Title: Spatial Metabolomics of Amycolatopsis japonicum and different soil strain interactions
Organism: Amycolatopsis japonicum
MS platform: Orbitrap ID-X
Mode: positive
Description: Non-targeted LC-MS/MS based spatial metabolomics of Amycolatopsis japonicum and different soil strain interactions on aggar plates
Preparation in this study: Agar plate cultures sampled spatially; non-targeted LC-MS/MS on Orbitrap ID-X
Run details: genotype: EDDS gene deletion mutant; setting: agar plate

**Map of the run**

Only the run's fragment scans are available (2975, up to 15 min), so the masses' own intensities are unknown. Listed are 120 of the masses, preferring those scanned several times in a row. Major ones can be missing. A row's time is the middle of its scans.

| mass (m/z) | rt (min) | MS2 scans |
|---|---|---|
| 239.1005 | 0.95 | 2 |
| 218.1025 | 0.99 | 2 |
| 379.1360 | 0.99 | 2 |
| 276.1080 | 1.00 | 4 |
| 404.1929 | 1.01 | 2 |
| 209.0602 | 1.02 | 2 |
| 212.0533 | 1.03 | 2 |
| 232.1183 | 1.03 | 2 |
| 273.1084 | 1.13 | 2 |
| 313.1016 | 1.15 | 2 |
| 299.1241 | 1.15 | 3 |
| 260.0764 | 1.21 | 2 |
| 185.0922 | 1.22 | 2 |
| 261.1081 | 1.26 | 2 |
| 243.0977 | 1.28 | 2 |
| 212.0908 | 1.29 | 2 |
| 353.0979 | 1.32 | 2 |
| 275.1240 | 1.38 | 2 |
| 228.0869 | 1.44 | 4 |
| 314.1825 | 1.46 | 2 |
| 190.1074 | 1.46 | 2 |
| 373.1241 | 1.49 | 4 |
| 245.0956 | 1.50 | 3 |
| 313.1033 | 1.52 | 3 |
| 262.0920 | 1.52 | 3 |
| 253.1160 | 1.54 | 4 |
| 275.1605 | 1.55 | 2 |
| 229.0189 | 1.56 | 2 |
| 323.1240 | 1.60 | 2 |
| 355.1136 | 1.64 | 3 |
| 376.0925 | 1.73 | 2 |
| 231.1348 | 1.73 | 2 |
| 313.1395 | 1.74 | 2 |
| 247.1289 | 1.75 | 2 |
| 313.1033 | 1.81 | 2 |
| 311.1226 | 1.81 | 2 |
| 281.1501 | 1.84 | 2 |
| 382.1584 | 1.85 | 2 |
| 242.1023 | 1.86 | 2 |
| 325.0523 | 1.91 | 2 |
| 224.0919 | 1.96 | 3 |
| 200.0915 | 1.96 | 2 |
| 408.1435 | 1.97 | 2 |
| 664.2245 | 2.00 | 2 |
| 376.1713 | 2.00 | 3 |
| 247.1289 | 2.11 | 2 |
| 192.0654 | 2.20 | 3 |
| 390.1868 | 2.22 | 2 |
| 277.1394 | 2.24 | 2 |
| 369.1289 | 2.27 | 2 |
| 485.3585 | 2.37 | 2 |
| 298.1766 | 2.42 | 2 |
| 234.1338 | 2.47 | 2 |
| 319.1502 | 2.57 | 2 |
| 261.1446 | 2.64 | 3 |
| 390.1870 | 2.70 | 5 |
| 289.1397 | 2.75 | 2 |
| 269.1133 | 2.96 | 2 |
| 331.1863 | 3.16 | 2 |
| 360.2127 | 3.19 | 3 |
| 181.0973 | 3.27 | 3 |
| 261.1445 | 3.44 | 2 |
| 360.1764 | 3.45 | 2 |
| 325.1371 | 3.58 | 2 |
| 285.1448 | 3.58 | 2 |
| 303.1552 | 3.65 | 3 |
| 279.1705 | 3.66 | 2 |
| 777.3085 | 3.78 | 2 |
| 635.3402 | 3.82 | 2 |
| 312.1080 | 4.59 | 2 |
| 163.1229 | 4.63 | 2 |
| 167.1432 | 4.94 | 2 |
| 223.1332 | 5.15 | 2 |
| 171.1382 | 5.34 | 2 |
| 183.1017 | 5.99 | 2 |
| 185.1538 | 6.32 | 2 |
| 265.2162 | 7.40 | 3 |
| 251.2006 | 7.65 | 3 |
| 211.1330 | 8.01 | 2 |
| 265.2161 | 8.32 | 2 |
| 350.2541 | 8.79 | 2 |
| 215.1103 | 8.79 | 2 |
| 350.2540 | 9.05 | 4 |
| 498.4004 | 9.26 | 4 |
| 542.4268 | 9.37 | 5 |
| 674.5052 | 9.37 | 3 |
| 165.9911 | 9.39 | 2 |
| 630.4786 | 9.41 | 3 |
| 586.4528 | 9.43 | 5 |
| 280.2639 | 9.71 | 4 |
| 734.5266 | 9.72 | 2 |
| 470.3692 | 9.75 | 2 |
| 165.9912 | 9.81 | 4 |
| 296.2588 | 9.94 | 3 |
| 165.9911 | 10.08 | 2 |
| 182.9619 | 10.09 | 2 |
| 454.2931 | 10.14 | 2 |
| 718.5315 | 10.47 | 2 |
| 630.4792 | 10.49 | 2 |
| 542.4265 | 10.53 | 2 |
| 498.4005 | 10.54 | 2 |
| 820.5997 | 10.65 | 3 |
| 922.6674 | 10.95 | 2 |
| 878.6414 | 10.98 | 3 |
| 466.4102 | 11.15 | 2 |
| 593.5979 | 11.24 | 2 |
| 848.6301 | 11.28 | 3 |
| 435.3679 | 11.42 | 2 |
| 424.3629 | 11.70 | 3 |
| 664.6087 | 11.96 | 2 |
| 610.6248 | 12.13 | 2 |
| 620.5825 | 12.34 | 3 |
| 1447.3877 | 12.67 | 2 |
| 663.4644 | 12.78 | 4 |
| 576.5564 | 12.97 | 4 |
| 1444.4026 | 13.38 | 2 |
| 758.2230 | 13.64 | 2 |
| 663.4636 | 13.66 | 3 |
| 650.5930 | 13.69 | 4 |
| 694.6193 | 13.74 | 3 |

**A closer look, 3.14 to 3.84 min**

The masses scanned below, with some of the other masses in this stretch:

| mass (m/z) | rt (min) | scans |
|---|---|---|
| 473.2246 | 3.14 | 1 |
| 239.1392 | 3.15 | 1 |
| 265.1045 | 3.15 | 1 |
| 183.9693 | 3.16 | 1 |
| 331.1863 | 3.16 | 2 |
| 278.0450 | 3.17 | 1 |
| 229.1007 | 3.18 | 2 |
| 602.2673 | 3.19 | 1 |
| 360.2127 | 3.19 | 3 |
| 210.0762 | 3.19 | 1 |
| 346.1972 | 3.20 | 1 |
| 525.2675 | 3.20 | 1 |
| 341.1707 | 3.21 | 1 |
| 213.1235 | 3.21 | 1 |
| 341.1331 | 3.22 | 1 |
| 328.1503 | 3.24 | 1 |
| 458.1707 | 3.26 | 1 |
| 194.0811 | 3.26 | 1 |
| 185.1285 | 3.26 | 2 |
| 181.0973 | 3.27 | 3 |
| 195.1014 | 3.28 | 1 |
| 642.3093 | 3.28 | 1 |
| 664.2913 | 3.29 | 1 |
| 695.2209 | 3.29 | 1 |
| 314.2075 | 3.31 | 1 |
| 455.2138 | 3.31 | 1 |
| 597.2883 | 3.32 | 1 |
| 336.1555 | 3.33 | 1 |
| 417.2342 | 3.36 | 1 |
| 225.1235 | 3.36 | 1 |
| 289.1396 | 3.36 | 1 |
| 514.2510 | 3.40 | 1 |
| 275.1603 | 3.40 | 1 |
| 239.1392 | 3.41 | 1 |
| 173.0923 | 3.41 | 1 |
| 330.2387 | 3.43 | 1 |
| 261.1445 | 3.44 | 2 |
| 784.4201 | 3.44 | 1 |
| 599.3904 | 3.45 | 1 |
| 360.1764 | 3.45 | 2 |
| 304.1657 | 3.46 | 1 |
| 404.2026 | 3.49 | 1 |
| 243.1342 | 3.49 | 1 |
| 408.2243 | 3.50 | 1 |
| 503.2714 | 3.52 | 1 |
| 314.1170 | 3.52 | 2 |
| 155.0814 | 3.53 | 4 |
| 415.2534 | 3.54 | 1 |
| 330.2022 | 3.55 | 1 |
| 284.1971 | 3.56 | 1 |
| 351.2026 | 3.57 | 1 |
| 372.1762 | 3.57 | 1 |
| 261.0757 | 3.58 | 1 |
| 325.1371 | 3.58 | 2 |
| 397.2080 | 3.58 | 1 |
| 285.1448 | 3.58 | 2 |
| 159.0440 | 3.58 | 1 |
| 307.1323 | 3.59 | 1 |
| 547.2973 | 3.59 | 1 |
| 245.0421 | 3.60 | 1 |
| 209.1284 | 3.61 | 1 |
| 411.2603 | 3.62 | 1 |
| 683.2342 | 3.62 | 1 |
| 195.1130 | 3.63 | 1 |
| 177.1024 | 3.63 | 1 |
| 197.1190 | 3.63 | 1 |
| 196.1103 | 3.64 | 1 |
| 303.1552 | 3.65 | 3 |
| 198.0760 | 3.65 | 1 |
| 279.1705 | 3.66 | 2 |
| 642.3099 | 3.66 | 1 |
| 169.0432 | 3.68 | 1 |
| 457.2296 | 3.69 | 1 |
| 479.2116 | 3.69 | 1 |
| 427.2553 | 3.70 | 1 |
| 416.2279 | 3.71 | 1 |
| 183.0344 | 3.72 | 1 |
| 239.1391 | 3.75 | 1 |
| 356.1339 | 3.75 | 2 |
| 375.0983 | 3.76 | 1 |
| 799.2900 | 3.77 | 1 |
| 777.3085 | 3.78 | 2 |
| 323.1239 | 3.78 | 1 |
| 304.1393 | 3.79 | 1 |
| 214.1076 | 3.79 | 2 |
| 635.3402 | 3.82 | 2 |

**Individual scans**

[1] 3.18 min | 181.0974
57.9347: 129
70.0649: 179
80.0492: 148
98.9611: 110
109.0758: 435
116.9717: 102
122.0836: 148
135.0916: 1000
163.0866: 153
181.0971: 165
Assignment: Composition C9H13N2O2+; not identified further. (p = 1.00)

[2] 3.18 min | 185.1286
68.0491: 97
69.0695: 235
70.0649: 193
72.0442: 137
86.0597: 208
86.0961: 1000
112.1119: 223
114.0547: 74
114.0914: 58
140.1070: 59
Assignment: Fragments: 112.1119 C7H14N+, 86.0961 C5H12N+, 69.0695 C5H9+. Composition C9H17N2O2+; not identified further. (p = 1.00)

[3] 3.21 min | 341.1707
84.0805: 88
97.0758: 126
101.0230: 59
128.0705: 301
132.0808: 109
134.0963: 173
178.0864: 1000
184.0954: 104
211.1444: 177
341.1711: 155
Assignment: Fragment formulas: 211.1444 C11H19N2O2+, 178.0864 C10H12NO2+, 134.0963 C9H12N+, 128.0705 C6H10NO2+. Tentative composition C16H25N2O6+. (p = 0.80)

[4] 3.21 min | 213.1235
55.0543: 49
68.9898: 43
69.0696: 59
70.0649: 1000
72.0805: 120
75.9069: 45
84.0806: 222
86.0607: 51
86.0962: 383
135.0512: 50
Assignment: Losses from the precursor: C5H7NO3 to 84.0806. Assigned product ions: 86.0962 C5H12N+, 86.0607 C4H8NO+, 84.0806 C5H10N+, 72.0805 C4H10N+, 70.0649 C4H8N+, 69.0696 C5H9+. Ion C10H17N2O3+, likely [M+H]+ of C10H16N2O3; structure open. (p = 0.74).
Chance of each structure for C10H16N2O3 [M+H]+: 37% Pro-Pro, O=C(O)C1CCCN1C(=O)C1CCCN1 | 63% none of these

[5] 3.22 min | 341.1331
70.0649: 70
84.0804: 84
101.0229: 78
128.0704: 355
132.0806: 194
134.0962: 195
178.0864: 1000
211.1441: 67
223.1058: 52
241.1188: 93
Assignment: By mass alone: 134.0962 C9H12N+, 132.0806 C9H10N+, 128.0704 C6H10NO2+, 101.0229 C4H5O3+, 84.0804 C5H10N+.

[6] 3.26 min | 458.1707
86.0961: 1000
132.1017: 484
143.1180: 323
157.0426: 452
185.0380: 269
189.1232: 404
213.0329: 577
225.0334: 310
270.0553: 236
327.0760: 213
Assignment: By mass alone: 143.1180 C7H15N2O+, 132.1017 C6H14NO2+, 86.0961 C5H12N+. Formula candidates: C18H28N5O7S+ 0.21.

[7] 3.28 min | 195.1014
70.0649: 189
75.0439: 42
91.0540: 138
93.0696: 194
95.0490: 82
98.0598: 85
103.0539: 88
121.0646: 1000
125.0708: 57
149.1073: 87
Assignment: By mass alone: 121.0646 C8H9O+, 103.0539 C8H7+, 93.0696 C7H9+, 91.0540 C7H7+, 70.0649 C4H8N+.

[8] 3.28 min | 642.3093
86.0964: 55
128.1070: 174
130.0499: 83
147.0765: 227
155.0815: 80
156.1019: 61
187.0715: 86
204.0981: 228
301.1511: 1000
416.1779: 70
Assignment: By mass alone: 156.1019 C8H14NO2+, 155.0815 C7H11N2O2+, 147.0765 C5H11N2O3+, 130.0499 C5H8NO3+, 128.1070 C7H14NO+.

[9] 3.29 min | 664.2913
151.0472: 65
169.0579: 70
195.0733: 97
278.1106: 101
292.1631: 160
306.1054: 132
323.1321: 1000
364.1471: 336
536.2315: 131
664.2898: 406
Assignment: Formula candidates: C28H46N3O15+ 0.09.

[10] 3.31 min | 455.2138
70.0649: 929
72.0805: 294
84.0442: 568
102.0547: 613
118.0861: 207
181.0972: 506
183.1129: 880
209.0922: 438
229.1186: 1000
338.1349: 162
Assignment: Assigned product ions: 229.1186 C10H17N2O4+, 183.1129 C9H15N2O2+, 181.0972 C9H13N2O2+, 102.0547 C4H8NO2+, 84.0442 C4H6NO+, 70.0649 C4H8N+. Ion C20H31N4O8+, likely [M+H]+ of C20H30N4O8; structure open. (p = 0.87).
Chance of each structure for C20H32N4O9 [M+H-H2O]+: 10% CC(C)C(NC(=O)C(CCC(=O)O)NC(=O)C1CCCN1C(=O)C(N)CCC(=O)O)C(=O)O (in silico) | 90% none of these

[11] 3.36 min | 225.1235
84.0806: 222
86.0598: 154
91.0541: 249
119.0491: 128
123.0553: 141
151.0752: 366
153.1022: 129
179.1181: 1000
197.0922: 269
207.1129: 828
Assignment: Assigned product ions: 207.1129 C11H15N2O2+, 197.0922 C9H13N2O3+, 179.1181 C10H15N2O+, 151.0752 C9H11O2+. Ion C11H17N2O3+, likely [M+H]+ of C11H16N2O3; structure open. (p = 0.86)

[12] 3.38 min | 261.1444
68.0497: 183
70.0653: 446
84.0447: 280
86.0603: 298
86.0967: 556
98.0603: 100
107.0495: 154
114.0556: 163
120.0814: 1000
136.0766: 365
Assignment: Fragment formulas: 120.0814 C8H10N+, 86.0967 C5H12N+, 70.0653 C4H8N+. Composition C11H21N2O5+; not identified further. Possibly formed in the source. (p = 1.00)

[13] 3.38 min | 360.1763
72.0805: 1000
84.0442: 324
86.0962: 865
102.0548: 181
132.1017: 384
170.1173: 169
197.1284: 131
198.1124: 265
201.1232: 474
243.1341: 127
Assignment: Assigned ions: 86.0962 C5H12N+, 72.0805 C4H10N+. Ion C15H26N3O7+, likely [M+H]+ of C15H25N3O7; structure open. (p = 0.92)

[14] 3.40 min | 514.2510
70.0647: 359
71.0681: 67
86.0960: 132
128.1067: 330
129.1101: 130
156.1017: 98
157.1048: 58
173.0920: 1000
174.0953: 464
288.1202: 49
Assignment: Tentative composition C22H36N5O9+. Another ion of the same compound would help confirm this. (p = 0.76)

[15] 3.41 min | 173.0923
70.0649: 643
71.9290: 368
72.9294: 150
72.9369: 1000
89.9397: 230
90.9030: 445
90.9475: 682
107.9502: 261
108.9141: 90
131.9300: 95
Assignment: Tentative composition C7H13N2O3+. Another ion of the same compound would help confirm this. Much of the strong signal is not assigned to this ion.

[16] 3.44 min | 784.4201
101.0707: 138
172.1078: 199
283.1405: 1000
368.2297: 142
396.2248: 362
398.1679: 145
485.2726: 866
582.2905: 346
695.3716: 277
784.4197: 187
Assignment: By mass alone: 172.1078 C7H14N3O2+, 101.0707 C4H9N2O+.

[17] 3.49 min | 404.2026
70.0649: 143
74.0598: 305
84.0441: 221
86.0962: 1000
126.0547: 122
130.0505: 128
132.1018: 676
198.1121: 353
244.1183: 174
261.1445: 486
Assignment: By mass alone: 132.1018 C6H14NO2+, 86.0962 C5H12N+, 84.0441 C4H6NO+, 74.0598 C3H8NO+, 70.0649 C4H8N+. Formula candidates: C17H30N3O8+ 0.44.

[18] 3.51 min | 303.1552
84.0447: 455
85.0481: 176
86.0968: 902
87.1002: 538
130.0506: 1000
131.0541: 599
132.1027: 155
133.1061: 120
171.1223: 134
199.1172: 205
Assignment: Ion C13H23N2O6+, likely [M+H]+ of C13H22N2O6; structure open. (p = 0.93). Likely class: Carboxylic acids and derivatives. A better scan would help confirm this.
Chance of each structure for C13H22N2O6 [M+H]+: 17% CC(=O)NC(CCC(=O)NC(CC(C)C)C(=O)O)C(=O)O (in silico) | 83% none of these

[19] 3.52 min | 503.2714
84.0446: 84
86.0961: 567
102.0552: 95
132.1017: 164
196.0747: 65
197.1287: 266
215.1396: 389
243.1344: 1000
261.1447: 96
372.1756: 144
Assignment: Peaks explained: 243.1344 C11H19N2O4+, 86.0961 C5H12N+. [M+H]+ of C22H38N4O9; a weak lead is CC(C)CC(N)C(=O)NC(CCC(=O)O)C(=O)NC(CCC(=O)O)C(=O)NC(CC(C)C)C(=O)O or something close to it. (p = 0.52).
Chance of each structure for C22H38N4O9 [M+H]+: 27% CC(C)CC(N)C(=O)NC(CCC(=O)O)C(=O)NC(CCC(=O)O)C(=O)NC(CC(C)C)C(=O)O | 73% none of these

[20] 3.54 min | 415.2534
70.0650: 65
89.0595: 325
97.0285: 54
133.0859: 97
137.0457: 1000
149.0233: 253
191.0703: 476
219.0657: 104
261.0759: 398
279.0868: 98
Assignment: Tentative composition C18H39O10+. A better scan would help confirm this.

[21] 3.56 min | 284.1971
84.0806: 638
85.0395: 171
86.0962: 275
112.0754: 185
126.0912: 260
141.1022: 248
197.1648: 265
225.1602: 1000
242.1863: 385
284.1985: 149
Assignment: Losses from the precursor: C2H2O to 242.1863. Peaks explained: 225.1602 C12H21N2O2+, 84.0806 C5H10N+. Ion C14H26N3O3+, likely [M+H]+ of C14H25N3O3; structure open. (p = 0.76).
Chance of each structure for C14H25N3O3 [M+H]+: 15% CC(=O)NCCCCC1NC(=O)C(CC(C)C)NC1=O (in silico) | 85% none of these

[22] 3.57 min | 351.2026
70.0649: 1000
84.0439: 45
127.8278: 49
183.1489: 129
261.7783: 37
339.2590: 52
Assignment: Fragments: 183.1489 C10H19N2O+, 70.0649 C4H8N+. Composition C17H27N4O4+; not identified further. (p = 0.99) Likely class: Carboxylic acids and derivatives.

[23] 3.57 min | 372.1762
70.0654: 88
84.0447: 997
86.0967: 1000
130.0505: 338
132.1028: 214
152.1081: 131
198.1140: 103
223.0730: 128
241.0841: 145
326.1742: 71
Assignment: Fragments: 86.0967 C5H12N+, 84.0447 C4H6NO+. Composition C16H26N3O7+; not identified further. (p = 0.97) Likely class: Carboxylic acids and derivatives.

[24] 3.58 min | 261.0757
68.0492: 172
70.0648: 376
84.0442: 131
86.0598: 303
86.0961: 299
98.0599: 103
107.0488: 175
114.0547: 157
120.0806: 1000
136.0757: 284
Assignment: By mass alone: 107.0488 C7H7O+, 86.0961 C5H12N+, 86.0598 C4H8NO+, 70.0648 C4H8N+, 68.0492 C4H6N+.

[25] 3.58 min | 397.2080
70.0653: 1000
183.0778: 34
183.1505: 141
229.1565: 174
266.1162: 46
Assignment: Ion C18H29N4O6+, likely [M+H]+ of C18H28N4O6; structure open. (p = 0.91). Likely class: Polypeptides.
Chance of each structure for C18H28N4O6 [M+H]+: 11% CCC(C)C(NC(=O)C1CCCN1C(=O)CNC(=O)C1CCC(=O)N1)C(=O)O (in silico) | 3% CC(C)CC(NC(=O)C1CCCN1C(=O)CNC(=O)C1CCC(=O)N1)C(=O)O (in silico) | 86% none of these

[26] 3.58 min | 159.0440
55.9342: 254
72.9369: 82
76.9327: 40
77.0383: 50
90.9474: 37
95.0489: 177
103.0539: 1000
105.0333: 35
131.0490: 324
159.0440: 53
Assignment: Assigned product ions: 131.0490 C9H7O+, 103.0539 C8H7+, 77.0383 C6H5+. Composition C10H7O2+; not identified further. (p = 1.00).
Chance of each structure for C10H6O2 [M+H]+: 20% 1,2-Naphthoquinone, O=C1C=Cc2ccccc2C1=O | 7% 1,4-Naphthoquinone, O=C1C=CC(=O)c2ccccc21 | 5% 3-methylideneindene-1,2-dione, C=C1C(=O)C(=O)c2ccccc21 | 68% none of these

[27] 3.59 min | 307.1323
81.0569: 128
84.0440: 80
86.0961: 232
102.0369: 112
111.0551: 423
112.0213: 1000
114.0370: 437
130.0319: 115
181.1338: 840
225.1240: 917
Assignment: Fragments: 181.1338 C10H17N2O+, 114.0370 C5H8NS+, 112.0213 C5H6NS+, 111.0551 C5H7N2O+. Ion C12H23N2O5S+, likely [M+H]+ of C12H22N2O5S; structure open. (p = 0.74) Likely class: Carboxylic acids and derivatives.

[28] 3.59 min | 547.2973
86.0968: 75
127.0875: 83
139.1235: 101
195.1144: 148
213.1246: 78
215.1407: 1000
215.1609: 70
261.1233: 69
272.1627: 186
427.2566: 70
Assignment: By mass alone: 86.0968 C5H12N+.

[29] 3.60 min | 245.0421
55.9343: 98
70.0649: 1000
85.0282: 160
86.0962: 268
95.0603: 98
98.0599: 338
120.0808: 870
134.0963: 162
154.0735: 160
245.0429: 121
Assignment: By mass alone: 98.0599 C5H8NO+, 95.0603 C5H7N2+, 85.0282 C4H5O2+, 70.0649 C4H8N+. Formula candidates: C9H13N2O2S2+ 0.15.

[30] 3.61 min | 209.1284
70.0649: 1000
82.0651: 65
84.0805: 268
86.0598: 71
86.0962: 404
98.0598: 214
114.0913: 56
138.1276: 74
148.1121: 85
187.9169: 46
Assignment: Assigned ions: 86.0962 C5H12N+, 70.0649 C4H8N+. Composition C11H17N2O2+; not identified further. (p = 0.99)

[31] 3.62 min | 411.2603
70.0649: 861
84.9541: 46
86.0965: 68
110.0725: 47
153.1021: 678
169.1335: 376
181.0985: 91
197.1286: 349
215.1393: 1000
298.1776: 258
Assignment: Fragment formulas: 215.1393 C10H19N2O3+, 197.1286 C10H17N2O2+, 169.1335 C9H17N2O+, 153.1021 C8H13N2O+, 86.0965 C5H12N+, 70.0649 C4H8N+. Ion C20H35N4O5+, likely [M+H]+ of C20H34N4O5; structure open. (p = 0.98)

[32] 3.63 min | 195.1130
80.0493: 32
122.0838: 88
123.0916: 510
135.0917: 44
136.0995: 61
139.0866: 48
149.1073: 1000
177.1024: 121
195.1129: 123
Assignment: Fragments: 149.1073 C9H13N2+, 123.0916 C7H11N2+. Ion C10H15N2O2+, likely [M+H]+ of C10H14N2O2; structure open. (p = 0.95).
Chance of each structure for C10H14N2O2 [M+H]+: 10% 4-(5,6-dimethylpyrazin-2-yl)butanoic acid, Cc1ncc(CCCC(=O)O)nc1C | 7% Cc1cnc(C)c(CCCC(=O)O)n1 (in silico) | 4% Cc1cnc(CCCC(=O)O)c(C)n1 (in silico) | 79% none of these

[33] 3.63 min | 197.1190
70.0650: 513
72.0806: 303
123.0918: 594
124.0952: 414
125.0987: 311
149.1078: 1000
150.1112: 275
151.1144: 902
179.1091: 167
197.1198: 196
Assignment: Losses from the precursor: H2O to 179.1091.

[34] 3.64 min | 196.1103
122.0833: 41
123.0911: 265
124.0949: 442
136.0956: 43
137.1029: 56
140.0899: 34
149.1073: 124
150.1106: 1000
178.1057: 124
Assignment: Unassigned.

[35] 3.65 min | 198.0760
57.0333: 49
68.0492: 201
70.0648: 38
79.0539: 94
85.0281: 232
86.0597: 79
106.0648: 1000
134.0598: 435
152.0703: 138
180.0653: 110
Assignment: Assigned product ions: 134.0598 C8H8NO+, 106.0648 C7H8N+. Ion C9H12NO4+, likely [M+H]+ of C9H11NO4; structure open. (p = 0.92).
Chance of each structure for C9H11NO4 [M+H]+: 18% 2-pyrrol-1-ylpentanedioic acid, O=C(O)CCC(C(=O)O)n1cccc1 | 82% none of these

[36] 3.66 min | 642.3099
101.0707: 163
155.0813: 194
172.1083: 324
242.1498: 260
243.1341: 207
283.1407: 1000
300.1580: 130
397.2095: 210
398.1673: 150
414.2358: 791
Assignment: By mass alone: 155.0813 C7H11N2O2+, 101.0707 C4H9N2O+.

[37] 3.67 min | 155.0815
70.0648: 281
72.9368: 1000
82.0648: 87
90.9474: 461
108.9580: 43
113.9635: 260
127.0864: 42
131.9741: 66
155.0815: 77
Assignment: Fragments: 127.0864 C6H11N2O+, 82.0648 C5H8N+, 70.0648 C4H8N+. Tentative composition C7H11N2O2+. Much of the strong signal is not assigned to this ion.

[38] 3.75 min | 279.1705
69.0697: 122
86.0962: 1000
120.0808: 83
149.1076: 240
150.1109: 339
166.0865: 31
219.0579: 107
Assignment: Assigned ions: 149.1076 C9H13N2+, 120.0808 C8H10N+, 86.0962 C5H12N+, 69.0697 C5H9+. [M+H]+ of C15H22N2O3; a weak lead is H-Ile-Phe, CCC(C)C(N)C(=O)NC(Cc1ccccc1)C(=O)O or something close to it. (p = 0.66).
Chance of each structure for C15H22N2O3 [M+H]+: 37% H-Ile-Phe, CCC(C)C(N)C(=O)NC(Cc1ccccc1)C(=O)O | 63% none of these

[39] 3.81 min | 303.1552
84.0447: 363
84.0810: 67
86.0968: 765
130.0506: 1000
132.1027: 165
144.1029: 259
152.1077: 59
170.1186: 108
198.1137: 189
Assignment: Ion C13H23N2O6+, likely [M+H]+ of C13H22N2O6; structure open. (p = 0.93). Likely class: Carboxylic acids and derivatives. A better scan would help confirm this.
Chance of each structure for C13H22N2O6 [M+H]+: 17% CC(=O)NC(CCC(=O)NC(CC(C)C)C(=O)O)C(=O)O (in silico) | 83% none of these

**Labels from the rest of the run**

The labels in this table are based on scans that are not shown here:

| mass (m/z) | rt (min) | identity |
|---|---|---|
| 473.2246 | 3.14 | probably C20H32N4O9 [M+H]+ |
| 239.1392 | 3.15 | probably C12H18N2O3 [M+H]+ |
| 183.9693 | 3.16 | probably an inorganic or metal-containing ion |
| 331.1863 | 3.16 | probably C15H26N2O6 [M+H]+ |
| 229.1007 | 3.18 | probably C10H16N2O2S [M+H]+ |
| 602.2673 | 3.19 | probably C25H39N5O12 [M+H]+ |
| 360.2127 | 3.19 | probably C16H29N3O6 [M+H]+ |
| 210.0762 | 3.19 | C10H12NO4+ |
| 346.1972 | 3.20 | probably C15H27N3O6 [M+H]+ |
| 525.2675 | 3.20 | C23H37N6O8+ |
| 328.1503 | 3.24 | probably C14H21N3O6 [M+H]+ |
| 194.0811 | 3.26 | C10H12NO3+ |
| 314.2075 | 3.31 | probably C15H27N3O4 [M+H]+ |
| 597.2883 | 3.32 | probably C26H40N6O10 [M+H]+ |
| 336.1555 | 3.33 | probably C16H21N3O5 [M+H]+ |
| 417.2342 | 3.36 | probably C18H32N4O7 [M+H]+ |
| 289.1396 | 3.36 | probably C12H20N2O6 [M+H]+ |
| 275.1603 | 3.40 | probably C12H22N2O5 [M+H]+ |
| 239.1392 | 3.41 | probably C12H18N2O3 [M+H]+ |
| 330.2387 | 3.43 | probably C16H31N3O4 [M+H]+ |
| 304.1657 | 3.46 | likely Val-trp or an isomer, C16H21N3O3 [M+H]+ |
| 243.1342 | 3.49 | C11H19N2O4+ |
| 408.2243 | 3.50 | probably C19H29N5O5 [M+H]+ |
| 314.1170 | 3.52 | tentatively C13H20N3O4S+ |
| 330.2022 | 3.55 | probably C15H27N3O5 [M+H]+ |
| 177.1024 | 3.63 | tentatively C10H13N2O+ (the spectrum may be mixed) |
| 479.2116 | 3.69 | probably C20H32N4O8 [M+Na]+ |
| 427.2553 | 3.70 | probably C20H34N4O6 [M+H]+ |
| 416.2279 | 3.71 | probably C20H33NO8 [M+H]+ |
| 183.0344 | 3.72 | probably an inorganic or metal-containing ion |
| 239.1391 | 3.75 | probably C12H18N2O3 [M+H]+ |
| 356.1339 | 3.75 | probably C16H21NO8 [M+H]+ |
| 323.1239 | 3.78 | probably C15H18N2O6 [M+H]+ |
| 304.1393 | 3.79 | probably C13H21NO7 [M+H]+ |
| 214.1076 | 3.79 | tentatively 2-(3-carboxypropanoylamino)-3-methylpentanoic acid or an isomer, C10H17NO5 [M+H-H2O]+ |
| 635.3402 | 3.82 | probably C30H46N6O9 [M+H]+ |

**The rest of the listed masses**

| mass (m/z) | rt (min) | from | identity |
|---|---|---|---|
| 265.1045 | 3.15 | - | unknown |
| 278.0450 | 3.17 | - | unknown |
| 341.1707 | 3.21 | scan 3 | tentatively C16H25N2O6+ |
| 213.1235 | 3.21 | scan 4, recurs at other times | probably C10H16N2O3 [M+H]+ (perhaps background, or a peak's tail) |
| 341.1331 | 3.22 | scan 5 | unknown |
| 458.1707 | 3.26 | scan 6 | unknown |
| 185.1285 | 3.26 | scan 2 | C9H17N2O2+ |
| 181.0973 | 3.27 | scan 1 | C9H13N2O2+ |
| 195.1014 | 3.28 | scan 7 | unknown |
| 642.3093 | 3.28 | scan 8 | unknown |
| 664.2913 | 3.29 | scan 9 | unknown |
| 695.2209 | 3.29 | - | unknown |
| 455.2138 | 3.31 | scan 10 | probably C20H30N4O8 [M+H]+ |
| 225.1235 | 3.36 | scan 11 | probably C11H16N2O3 [M+H]+ |
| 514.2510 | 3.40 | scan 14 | tentatively C22H36N5O9+ |
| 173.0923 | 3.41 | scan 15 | tentatively C7H13N2O3+ (the spectrum may be mixed) |
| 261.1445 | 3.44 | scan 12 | C11H21N2O5+ |
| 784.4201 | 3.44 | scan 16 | unknown |
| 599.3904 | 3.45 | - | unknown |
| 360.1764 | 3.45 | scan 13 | probably C15H25N3O7 [M+H]+ |
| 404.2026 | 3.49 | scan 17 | unknown |
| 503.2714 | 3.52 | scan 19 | tentatively CC(C)CC(N)C(=O)NC(CCC(=O)O)C(=O)NC(CCC(=O)O)C(=O)NC(CC(C)C)C(=O)O or an isomer, C22H38N4O9 [M+H]+ |
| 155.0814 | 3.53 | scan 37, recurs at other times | tentatively C7H11N2O2+ (the spectrum may be mixed) (perhaps background, or a peak's tail) |
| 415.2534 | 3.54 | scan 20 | tentatively C18H39O10+ |
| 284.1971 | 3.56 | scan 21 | probably C14H25N3O3 [M+H]+ |
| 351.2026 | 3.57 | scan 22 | C17H27N4O4+ |
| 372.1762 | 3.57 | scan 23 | C16H26N3O7+ |
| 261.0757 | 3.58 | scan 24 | unknown |
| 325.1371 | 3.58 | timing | probably [M+Na]+ of the molecule that gives 303.1552 (C13H22N2O6) |
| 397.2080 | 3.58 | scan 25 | probably C18H28N4O6 [M+H]+ |
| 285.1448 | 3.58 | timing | probably [M+H-H2O]+ of the molecule that gives 303.1552 (C13H22N2O6) |
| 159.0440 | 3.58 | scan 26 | C10H7O2+ |
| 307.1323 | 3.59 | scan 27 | probably C12H22N2O5S [M+H]+ |
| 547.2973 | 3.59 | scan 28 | unknown |
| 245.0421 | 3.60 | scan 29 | unknown |
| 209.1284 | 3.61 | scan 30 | C11H17N2O2+ |
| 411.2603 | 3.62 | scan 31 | probably C20H34N4O5 [M+H]+ |
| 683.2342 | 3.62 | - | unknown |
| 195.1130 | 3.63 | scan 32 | probably C10H14N2O2 [M+H]+ |
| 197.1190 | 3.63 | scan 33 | unknown |
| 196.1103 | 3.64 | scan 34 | unknown |
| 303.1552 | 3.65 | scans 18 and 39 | probably C13H22N2O6 [M+H]+ |
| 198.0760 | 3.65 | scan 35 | probably C9H11NO4 [M+H]+ |
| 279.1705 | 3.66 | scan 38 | tentatively H-Ile-Phe or an isomer, C15H22N2O3 [M+H]+ |
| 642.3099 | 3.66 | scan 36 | unknown |
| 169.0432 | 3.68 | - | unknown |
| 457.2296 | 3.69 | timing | probably [M+H]+ of the molecule that gives 479.2116 (C20H32N4O8) |
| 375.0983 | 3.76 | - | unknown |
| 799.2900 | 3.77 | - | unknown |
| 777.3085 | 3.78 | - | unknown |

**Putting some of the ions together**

- At 3.65 min, 3 masses probably come from one molecule, C13H22N2O6: 303.1552 [M+H]+, 325.1371 [M+Na]+ and 285.1448 [M+H-H2O]+.
- At 3.69 min, 2 masses probably come from one molecule, C20H32N4O8: 479.2116 [M+Na]+ and 457.2296 [M+H]+.